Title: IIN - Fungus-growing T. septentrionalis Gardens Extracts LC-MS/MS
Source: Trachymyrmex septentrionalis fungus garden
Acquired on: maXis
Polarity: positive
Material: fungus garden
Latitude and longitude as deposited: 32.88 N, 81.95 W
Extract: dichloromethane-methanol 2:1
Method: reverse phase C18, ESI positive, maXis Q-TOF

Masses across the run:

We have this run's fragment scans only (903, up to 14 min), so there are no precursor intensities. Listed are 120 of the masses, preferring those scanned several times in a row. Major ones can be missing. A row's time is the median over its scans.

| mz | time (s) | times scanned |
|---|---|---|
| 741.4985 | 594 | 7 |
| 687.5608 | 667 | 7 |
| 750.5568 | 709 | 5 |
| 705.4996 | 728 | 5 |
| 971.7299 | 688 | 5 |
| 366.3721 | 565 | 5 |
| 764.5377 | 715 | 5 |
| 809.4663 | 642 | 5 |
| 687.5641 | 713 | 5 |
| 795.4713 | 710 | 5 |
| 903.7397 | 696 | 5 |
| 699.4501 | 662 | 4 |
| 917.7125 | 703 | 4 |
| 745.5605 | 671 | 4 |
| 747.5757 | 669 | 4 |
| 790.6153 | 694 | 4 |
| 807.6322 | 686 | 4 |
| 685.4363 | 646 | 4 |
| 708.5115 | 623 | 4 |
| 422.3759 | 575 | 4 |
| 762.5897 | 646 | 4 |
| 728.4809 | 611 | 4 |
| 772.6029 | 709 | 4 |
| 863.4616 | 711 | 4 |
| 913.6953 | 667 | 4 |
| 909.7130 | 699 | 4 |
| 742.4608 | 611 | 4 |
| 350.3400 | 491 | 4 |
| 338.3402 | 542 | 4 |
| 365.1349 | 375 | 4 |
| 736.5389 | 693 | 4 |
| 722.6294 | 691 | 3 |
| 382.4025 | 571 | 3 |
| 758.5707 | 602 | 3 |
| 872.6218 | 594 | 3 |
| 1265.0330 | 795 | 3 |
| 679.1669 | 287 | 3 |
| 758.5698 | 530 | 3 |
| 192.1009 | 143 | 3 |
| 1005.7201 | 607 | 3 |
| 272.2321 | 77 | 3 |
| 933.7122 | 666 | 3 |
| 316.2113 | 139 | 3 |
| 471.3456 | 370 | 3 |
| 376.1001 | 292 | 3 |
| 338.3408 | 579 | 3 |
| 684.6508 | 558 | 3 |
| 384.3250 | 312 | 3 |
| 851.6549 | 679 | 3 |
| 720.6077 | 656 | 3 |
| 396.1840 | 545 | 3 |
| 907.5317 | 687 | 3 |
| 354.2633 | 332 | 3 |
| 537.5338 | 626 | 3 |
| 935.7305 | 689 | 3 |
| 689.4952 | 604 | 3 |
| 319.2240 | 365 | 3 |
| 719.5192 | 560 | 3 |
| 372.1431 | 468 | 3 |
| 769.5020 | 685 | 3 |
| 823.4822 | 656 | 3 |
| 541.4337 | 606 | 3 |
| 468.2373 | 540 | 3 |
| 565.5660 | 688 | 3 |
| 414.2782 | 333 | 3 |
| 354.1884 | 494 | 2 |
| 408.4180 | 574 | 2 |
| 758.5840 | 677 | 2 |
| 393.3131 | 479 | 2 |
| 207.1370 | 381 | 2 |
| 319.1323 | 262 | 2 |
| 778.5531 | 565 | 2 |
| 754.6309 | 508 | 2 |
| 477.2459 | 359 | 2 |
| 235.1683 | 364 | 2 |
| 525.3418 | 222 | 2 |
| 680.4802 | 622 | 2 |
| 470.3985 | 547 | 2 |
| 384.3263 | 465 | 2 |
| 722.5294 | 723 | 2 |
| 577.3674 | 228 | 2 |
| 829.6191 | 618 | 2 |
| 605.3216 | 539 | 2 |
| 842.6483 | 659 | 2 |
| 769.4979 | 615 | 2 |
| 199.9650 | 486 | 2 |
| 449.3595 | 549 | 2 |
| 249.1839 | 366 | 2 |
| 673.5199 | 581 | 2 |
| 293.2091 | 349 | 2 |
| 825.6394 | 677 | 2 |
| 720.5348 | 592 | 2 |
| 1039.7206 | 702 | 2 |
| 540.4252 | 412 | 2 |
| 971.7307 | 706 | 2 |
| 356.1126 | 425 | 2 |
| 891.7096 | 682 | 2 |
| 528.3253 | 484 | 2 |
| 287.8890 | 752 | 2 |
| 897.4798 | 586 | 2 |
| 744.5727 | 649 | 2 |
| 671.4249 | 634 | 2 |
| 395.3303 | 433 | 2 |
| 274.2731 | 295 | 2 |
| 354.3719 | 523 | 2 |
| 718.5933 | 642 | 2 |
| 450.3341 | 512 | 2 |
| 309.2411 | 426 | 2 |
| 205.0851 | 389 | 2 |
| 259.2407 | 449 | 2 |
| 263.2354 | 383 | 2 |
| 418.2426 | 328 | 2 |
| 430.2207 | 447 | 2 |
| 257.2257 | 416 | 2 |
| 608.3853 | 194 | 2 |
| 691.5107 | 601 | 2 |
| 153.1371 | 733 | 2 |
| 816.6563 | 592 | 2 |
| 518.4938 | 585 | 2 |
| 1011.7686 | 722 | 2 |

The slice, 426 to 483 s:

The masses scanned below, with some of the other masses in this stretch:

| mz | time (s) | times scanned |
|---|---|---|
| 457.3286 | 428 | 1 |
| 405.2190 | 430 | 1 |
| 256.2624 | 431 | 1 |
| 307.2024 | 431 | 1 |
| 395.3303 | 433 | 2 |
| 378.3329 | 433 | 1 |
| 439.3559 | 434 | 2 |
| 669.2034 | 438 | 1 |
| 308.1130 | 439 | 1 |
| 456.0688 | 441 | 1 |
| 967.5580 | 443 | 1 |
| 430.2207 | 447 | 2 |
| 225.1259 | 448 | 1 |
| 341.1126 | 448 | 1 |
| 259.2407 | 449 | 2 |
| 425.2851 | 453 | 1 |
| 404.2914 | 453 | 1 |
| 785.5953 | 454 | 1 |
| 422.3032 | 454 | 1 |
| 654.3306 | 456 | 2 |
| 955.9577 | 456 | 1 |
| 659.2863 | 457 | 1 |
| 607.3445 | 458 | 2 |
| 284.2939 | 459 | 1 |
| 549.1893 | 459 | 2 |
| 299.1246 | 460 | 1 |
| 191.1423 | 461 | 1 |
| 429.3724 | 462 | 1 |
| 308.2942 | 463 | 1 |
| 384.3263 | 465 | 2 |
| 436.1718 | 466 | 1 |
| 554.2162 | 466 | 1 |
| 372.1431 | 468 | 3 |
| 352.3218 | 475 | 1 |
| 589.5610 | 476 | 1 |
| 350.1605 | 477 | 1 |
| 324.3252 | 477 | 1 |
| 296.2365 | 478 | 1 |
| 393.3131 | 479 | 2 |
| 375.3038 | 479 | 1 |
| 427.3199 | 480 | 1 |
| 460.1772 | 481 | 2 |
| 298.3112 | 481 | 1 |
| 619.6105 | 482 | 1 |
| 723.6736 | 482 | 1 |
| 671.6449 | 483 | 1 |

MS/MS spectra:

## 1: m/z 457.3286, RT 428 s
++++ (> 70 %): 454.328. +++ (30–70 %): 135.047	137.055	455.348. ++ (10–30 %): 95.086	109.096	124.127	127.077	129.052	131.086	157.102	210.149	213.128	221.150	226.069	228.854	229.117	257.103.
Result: Best ion formula, uncertain: C29H45O4+. This scan alone may not settle the call. Much of the strong signal is not assigned to this ion.

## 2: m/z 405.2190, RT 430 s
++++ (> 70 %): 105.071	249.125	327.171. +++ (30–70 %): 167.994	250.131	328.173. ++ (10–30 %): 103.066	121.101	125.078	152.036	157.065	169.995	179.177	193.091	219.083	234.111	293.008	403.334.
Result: Best ion formula, uncertain: C30H29O+. This scan alone may not settle the call. Much of the strong signal is not assigned to this ion.

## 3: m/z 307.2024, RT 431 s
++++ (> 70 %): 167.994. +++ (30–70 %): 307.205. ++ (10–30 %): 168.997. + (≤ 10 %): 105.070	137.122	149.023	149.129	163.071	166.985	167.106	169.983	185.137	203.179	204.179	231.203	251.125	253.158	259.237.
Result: Best ion formula, uncertain: C20H28NaO+. Another ion of the same compound would help confirm this. Much of the strong signal is not assigned to this ion.

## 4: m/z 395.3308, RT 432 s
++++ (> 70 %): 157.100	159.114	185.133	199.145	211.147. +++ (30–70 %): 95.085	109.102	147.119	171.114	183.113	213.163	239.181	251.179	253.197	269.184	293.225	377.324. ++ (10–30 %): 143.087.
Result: Best ion formula, uncertain: C28H43O+.

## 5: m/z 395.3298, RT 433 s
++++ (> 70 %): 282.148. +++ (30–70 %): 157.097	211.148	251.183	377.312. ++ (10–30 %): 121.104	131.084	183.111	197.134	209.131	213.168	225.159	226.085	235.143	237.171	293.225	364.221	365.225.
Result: Best ion formula, uncertain: C28H43O+. Much of the strong signal is not assigned to this ion.

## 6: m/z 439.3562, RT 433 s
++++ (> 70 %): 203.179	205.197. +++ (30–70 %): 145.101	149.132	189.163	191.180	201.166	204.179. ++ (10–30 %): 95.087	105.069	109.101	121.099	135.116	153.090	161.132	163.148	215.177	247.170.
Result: Composition C30H47O2+; not identified further. (p = 1.00). Likely class: Prenol lipids.
Fragment ions: 105.069 C8H9+; 109.101 C8H13+; 135.116 C10H15+; 145.101 C11H13+; 149.132 C11H17+; 153.090 C9H13O2+; 161.132 C12H17+; 163.148 C12H19+; 189.163 C14H21+; 191.180 C14H23+; 203.179 C15H23+; 247.170 C16H23O2+

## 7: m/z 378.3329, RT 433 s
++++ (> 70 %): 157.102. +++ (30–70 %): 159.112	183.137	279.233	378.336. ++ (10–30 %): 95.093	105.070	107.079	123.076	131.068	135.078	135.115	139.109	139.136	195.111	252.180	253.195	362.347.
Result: Small ions: 157.102 C12H13+, 105.070 C8H9+. Formula: undetermined. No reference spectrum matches.

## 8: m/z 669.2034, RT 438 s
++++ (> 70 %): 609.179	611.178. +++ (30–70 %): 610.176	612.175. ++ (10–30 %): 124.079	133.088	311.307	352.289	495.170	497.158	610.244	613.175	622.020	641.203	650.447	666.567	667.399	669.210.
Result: Mass differences fit C2H4O2 to 609.179. Formula: undetermined. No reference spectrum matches.

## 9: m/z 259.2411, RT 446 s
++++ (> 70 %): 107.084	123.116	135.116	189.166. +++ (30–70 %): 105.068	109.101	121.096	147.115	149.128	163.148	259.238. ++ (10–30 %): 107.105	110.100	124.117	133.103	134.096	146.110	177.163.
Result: Best ion formula, uncertain: C19H31+. Much of the strong signal is not assigned to this ion.

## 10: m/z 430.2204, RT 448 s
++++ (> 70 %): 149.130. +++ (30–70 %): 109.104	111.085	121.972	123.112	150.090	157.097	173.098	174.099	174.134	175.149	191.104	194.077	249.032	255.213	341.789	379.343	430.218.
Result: Small ions: 174.134 C6H16N5O+. Formula: undetermined. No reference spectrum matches.

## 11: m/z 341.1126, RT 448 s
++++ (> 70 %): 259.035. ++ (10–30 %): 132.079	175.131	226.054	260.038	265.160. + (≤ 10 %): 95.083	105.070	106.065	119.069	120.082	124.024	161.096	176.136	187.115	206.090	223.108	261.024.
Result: Ion C19H21N2S2+, likely [M+H]+ of C19H20N2S2; structure open. (p = 0.91). Likely class: Benzothiazoles. This scan alone may not settle the call.
Fragment ions: 105.070 C8H9+; 106.065 C7H8N+; 124.024 C3H10NS2+; 259.035 C13H11N2S2+ (loss of C6H10)

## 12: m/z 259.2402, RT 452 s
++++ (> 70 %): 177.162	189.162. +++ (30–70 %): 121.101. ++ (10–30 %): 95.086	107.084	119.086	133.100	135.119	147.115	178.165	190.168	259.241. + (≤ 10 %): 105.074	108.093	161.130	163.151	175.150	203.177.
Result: Composition C19H31+; not identified further. This scan alone may not settle the call. (p = 0.98).
Possible structures (probability): 5alpha-Androstan-3beta-ol, CC12CCCC1C1CCC3CC(O)CCC3(C)C1CC2 as [M+H-H2O]+: 0.08; CCCC=CC=C(C)C=CC1=C(C)CCCC1(C)C as [M+H]+: 0.05; not listed: 0.87
Fragment ions: 95.086 C7H11+; 107.084 C8H11+; 119.086 C9H11+; 121.101 C9H13+; 133.100 C10H13+; 189.162 C14H21+ (loss of C5H10); 259.241 C19H31+ (precursor)

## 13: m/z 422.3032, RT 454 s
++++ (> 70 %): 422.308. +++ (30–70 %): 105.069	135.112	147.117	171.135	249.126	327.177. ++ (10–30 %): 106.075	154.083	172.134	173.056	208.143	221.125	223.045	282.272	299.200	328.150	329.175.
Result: Small ions: 172.134 C9H18NO2+, 147.117 C11H15+, 135.112 C5H15N2O2+. Formula: undetermined. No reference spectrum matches.

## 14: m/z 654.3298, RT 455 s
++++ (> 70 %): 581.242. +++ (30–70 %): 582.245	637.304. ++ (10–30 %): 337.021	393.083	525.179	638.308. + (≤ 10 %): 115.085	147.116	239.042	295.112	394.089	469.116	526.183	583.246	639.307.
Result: Best ion formula, uncertain: C33H54NO8P2+. This spectrum alone may not be enough to confirm it. (p = 0.59).
Possible structures for C33H50O8P2 [M+NH4]+ (probability): CC(C)(C)c1ccc(OP2(=O)OCC3(CO2)COP(=O)(Oc2ccc(C(C)(C)C)cc2C(C)(C)C)OC3)c(C(C)(C)C)c1: 0.30; not listed: 0.70
Fragment ions: 393.083 C15H23O8P2+; 525.179 C25H35O8P2+; 581.242 C29H43O8P2+ (loss of C4H11N); 637.304 C33H51O8P2+ (loss of NH3)

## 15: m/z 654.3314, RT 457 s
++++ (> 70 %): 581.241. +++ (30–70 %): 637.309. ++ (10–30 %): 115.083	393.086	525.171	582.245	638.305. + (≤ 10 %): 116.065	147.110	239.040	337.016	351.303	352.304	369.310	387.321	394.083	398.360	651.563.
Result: Best ion formula, uncertain: C33H54NO8P2+. This spectrum alone may not be enough to confirm it. (p = 0.69).
Possible structures for C33H50O8P2 [M+NH4]+ (probability): CC(C)(C)c1ccc(OP2(=O)OCC3(CO2)COP(=O)(Oc2ccc(C(C)(C)C)cc2C(C)(C)C)OC3)c(C(C)(C)C)c1: 0.34; not listed: 0.66
Fragment ions: 337.016 C18H11O3P2+; 393.086 C15H23O8P2+; 394.083 C14H22NO8P2+; 398.360 C24H48NO3+; 581.241 C29H43O8P2+ (loss of C4H11N); 637.309 C33H51O8P2+ (loss of NH3); 638.305 C32H50NO8P2+ (loss of CH4)

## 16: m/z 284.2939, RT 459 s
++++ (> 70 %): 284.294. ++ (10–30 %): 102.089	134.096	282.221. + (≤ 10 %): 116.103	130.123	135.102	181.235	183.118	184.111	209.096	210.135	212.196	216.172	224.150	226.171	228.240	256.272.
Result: Best ion formula, uncertain: C18H38NO+.

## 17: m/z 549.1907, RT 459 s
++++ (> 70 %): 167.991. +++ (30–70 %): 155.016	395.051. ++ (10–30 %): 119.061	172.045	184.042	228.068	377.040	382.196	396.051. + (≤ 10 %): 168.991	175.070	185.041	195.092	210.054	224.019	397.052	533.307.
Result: Ion C27H37N2O4S3+, likely [M+H]+ of C27H36N2O4S3; structure open. (p = 0.75).
Fragment ions: 119.061 C7H7N2+; 155.016 C7H7O2S+; 184.042 C8H10NO2S+; 195.092 C13H11N2+; 210.054 C13H8NO2+; 224.019 C10H10NOS2+; 228.068 C10H14NO3S+

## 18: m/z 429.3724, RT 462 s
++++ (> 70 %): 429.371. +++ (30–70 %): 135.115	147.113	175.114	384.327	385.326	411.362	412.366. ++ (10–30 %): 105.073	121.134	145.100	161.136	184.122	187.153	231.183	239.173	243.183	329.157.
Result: Best ion formula, uncertain: C29H49O2+. Much of the strong signal is not assigned to this ion.

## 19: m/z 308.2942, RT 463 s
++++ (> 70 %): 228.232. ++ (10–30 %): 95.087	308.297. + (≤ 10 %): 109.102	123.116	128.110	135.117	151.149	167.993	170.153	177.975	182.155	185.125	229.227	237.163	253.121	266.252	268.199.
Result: Best ion formula, uncertain: C20H38NO+. (p = 0.81).
Fragment ions: 95.087 C7H11+; 109.102 C8H13+; 123.116 C9H15+; 135.117 C10H15+; 170.153 C10H20NO+; 182.155 C11H20NO+; 228.232 C14H30NO+ (loss of C6H8); 308.297 C20H38NO+ (precursor)

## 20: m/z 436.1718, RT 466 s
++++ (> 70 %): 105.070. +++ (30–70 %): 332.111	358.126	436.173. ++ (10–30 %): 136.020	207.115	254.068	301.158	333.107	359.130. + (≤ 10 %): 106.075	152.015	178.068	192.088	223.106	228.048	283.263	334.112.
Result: Mass differences fit C6H6 to 358.126. Small ions: 105.070 C8H9+. Formula: undetermined. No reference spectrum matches.

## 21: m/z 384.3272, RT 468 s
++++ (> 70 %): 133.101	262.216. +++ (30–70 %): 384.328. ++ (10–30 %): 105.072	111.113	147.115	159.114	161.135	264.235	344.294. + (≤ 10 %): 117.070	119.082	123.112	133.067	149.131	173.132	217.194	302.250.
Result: Best ion formula, uncertain: C26H42NO+. (p = 0.59).
Possible structures for C26H41NO [M+H]+ (probability): CC1=C(C2CCCCN2)C2(C)CCC3C(C(C)C=C4CC(O)CCC43C)C2C1: 0.13; Cyclobuxophylline K, CC=C1C(=O)CC2(C)C3CCC4C(C)(C)C(N(C)C)CCC45CC35CCC12C: 0.06; CCC1C=C2CC(O)CCC2(C)C2CCC3(C)C(C4CCNC4)=C(C)CC3C12: 0.03; not listed: 0.78
Fragment ions: 117.070 C9H9+; 133.101 C10H13+; 149.131 C11H17+; 173.132 C13H17+; 217.194 C16H25+; 262.216 C17H28NO+; 302.250 C20H32NO+ (loss of C6H10); 344.294 C23H38NO+ (loss of C3H4); 384.328 C26H42NO+ (precursor)

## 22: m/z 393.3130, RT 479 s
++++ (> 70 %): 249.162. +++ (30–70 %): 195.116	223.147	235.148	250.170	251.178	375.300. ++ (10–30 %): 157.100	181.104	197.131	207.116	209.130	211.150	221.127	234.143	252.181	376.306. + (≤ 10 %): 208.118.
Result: Best ion formula, uncertain: C28H41O+. (p = 0.86).
Fragment ions: 157.100 C12H13+; 195.116 C15H15+; 197.131 C15H17+; 207.116 C16H15+; 223.147 C17H19+; 235.148 C18H19+; 249.162 C19H21+; 251.178 C19H23+

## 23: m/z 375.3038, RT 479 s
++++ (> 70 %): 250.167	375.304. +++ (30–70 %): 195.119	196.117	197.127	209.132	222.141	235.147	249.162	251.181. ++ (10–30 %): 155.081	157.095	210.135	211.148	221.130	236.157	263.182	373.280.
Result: Best ion formula, uncertain: C28H39+. This scan alone may not settle the call. Much of the strong signal is not assigned to this ion.

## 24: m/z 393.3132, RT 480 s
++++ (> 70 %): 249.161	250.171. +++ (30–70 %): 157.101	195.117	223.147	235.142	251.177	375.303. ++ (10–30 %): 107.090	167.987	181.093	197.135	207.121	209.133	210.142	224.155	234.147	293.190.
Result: Best ion formula, uncertain: C28H41O+. This scan alone may not settle the call. (p = 0.84).
Fragment ions: 157.101 C12H13+; 195.117 C15H15+; 209.133 C16H17+; 223.147 C17H19+; 293.190 C21H25O+; 375.303 C28H39+ (loss of H2O)

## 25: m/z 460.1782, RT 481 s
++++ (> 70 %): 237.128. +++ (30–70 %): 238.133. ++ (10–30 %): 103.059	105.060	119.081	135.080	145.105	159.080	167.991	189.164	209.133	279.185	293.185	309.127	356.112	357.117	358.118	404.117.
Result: Mass differences fit C4H8 to 404.117. Small ions: 119.081 C4H11N2O2+. Formula: undetermined. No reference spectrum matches.

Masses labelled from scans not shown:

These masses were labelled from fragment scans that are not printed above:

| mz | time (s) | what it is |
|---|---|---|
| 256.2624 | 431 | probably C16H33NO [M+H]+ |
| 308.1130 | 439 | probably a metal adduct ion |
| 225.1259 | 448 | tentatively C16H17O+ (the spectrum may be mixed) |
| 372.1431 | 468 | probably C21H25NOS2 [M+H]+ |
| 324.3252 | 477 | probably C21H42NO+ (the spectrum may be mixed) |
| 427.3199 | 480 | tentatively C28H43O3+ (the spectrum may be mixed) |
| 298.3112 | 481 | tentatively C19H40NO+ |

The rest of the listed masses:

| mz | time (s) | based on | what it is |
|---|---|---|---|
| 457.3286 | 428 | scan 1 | tentatively C29H45O4+ (the spectrum may be mixed) |
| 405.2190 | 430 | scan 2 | tentatively C30H29O+ (the spectrum may be mixed) |
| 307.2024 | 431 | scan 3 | tentatively C20H28NaO+ (the spectrum may be mixed) |
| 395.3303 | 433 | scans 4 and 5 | tentatively C28H43O+ |
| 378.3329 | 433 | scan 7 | unknown |
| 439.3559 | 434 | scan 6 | C30H47O2+ |
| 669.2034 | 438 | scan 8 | unknown |
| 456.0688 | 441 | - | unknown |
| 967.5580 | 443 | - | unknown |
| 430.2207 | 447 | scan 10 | unknown |
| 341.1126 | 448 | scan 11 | probably C19H20N2S2 [M+H]+ |
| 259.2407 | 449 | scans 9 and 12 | tentatively C19H31+ (the spectrum may be mixed) |
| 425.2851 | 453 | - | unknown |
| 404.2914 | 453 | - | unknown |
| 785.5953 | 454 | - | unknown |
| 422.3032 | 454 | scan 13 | unknown |
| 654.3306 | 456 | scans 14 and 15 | tentatively C33H54NO8P2+ |
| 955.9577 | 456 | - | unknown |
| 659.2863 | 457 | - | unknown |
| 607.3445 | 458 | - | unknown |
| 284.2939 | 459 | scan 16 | tentatively C18H38NO+ |
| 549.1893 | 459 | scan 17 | probably C27H36N2O4S3 [M+H]+ |
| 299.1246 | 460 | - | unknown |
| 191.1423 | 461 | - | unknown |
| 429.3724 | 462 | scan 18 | tentatively C29H49O2+ (the spectrum may be mixed) |
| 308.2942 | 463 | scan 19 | tentatively C20H38NO+ |
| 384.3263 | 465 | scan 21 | tentatively C26H42NO+ |
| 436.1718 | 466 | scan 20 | unknown |
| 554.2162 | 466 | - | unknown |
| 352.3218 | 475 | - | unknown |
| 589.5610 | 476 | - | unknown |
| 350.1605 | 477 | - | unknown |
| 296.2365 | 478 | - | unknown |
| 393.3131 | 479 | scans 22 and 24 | tentatively C28H41O+ |
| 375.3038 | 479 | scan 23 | tentatively C28H39+ (the spectrum may be mixed) |
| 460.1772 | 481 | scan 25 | unknown |
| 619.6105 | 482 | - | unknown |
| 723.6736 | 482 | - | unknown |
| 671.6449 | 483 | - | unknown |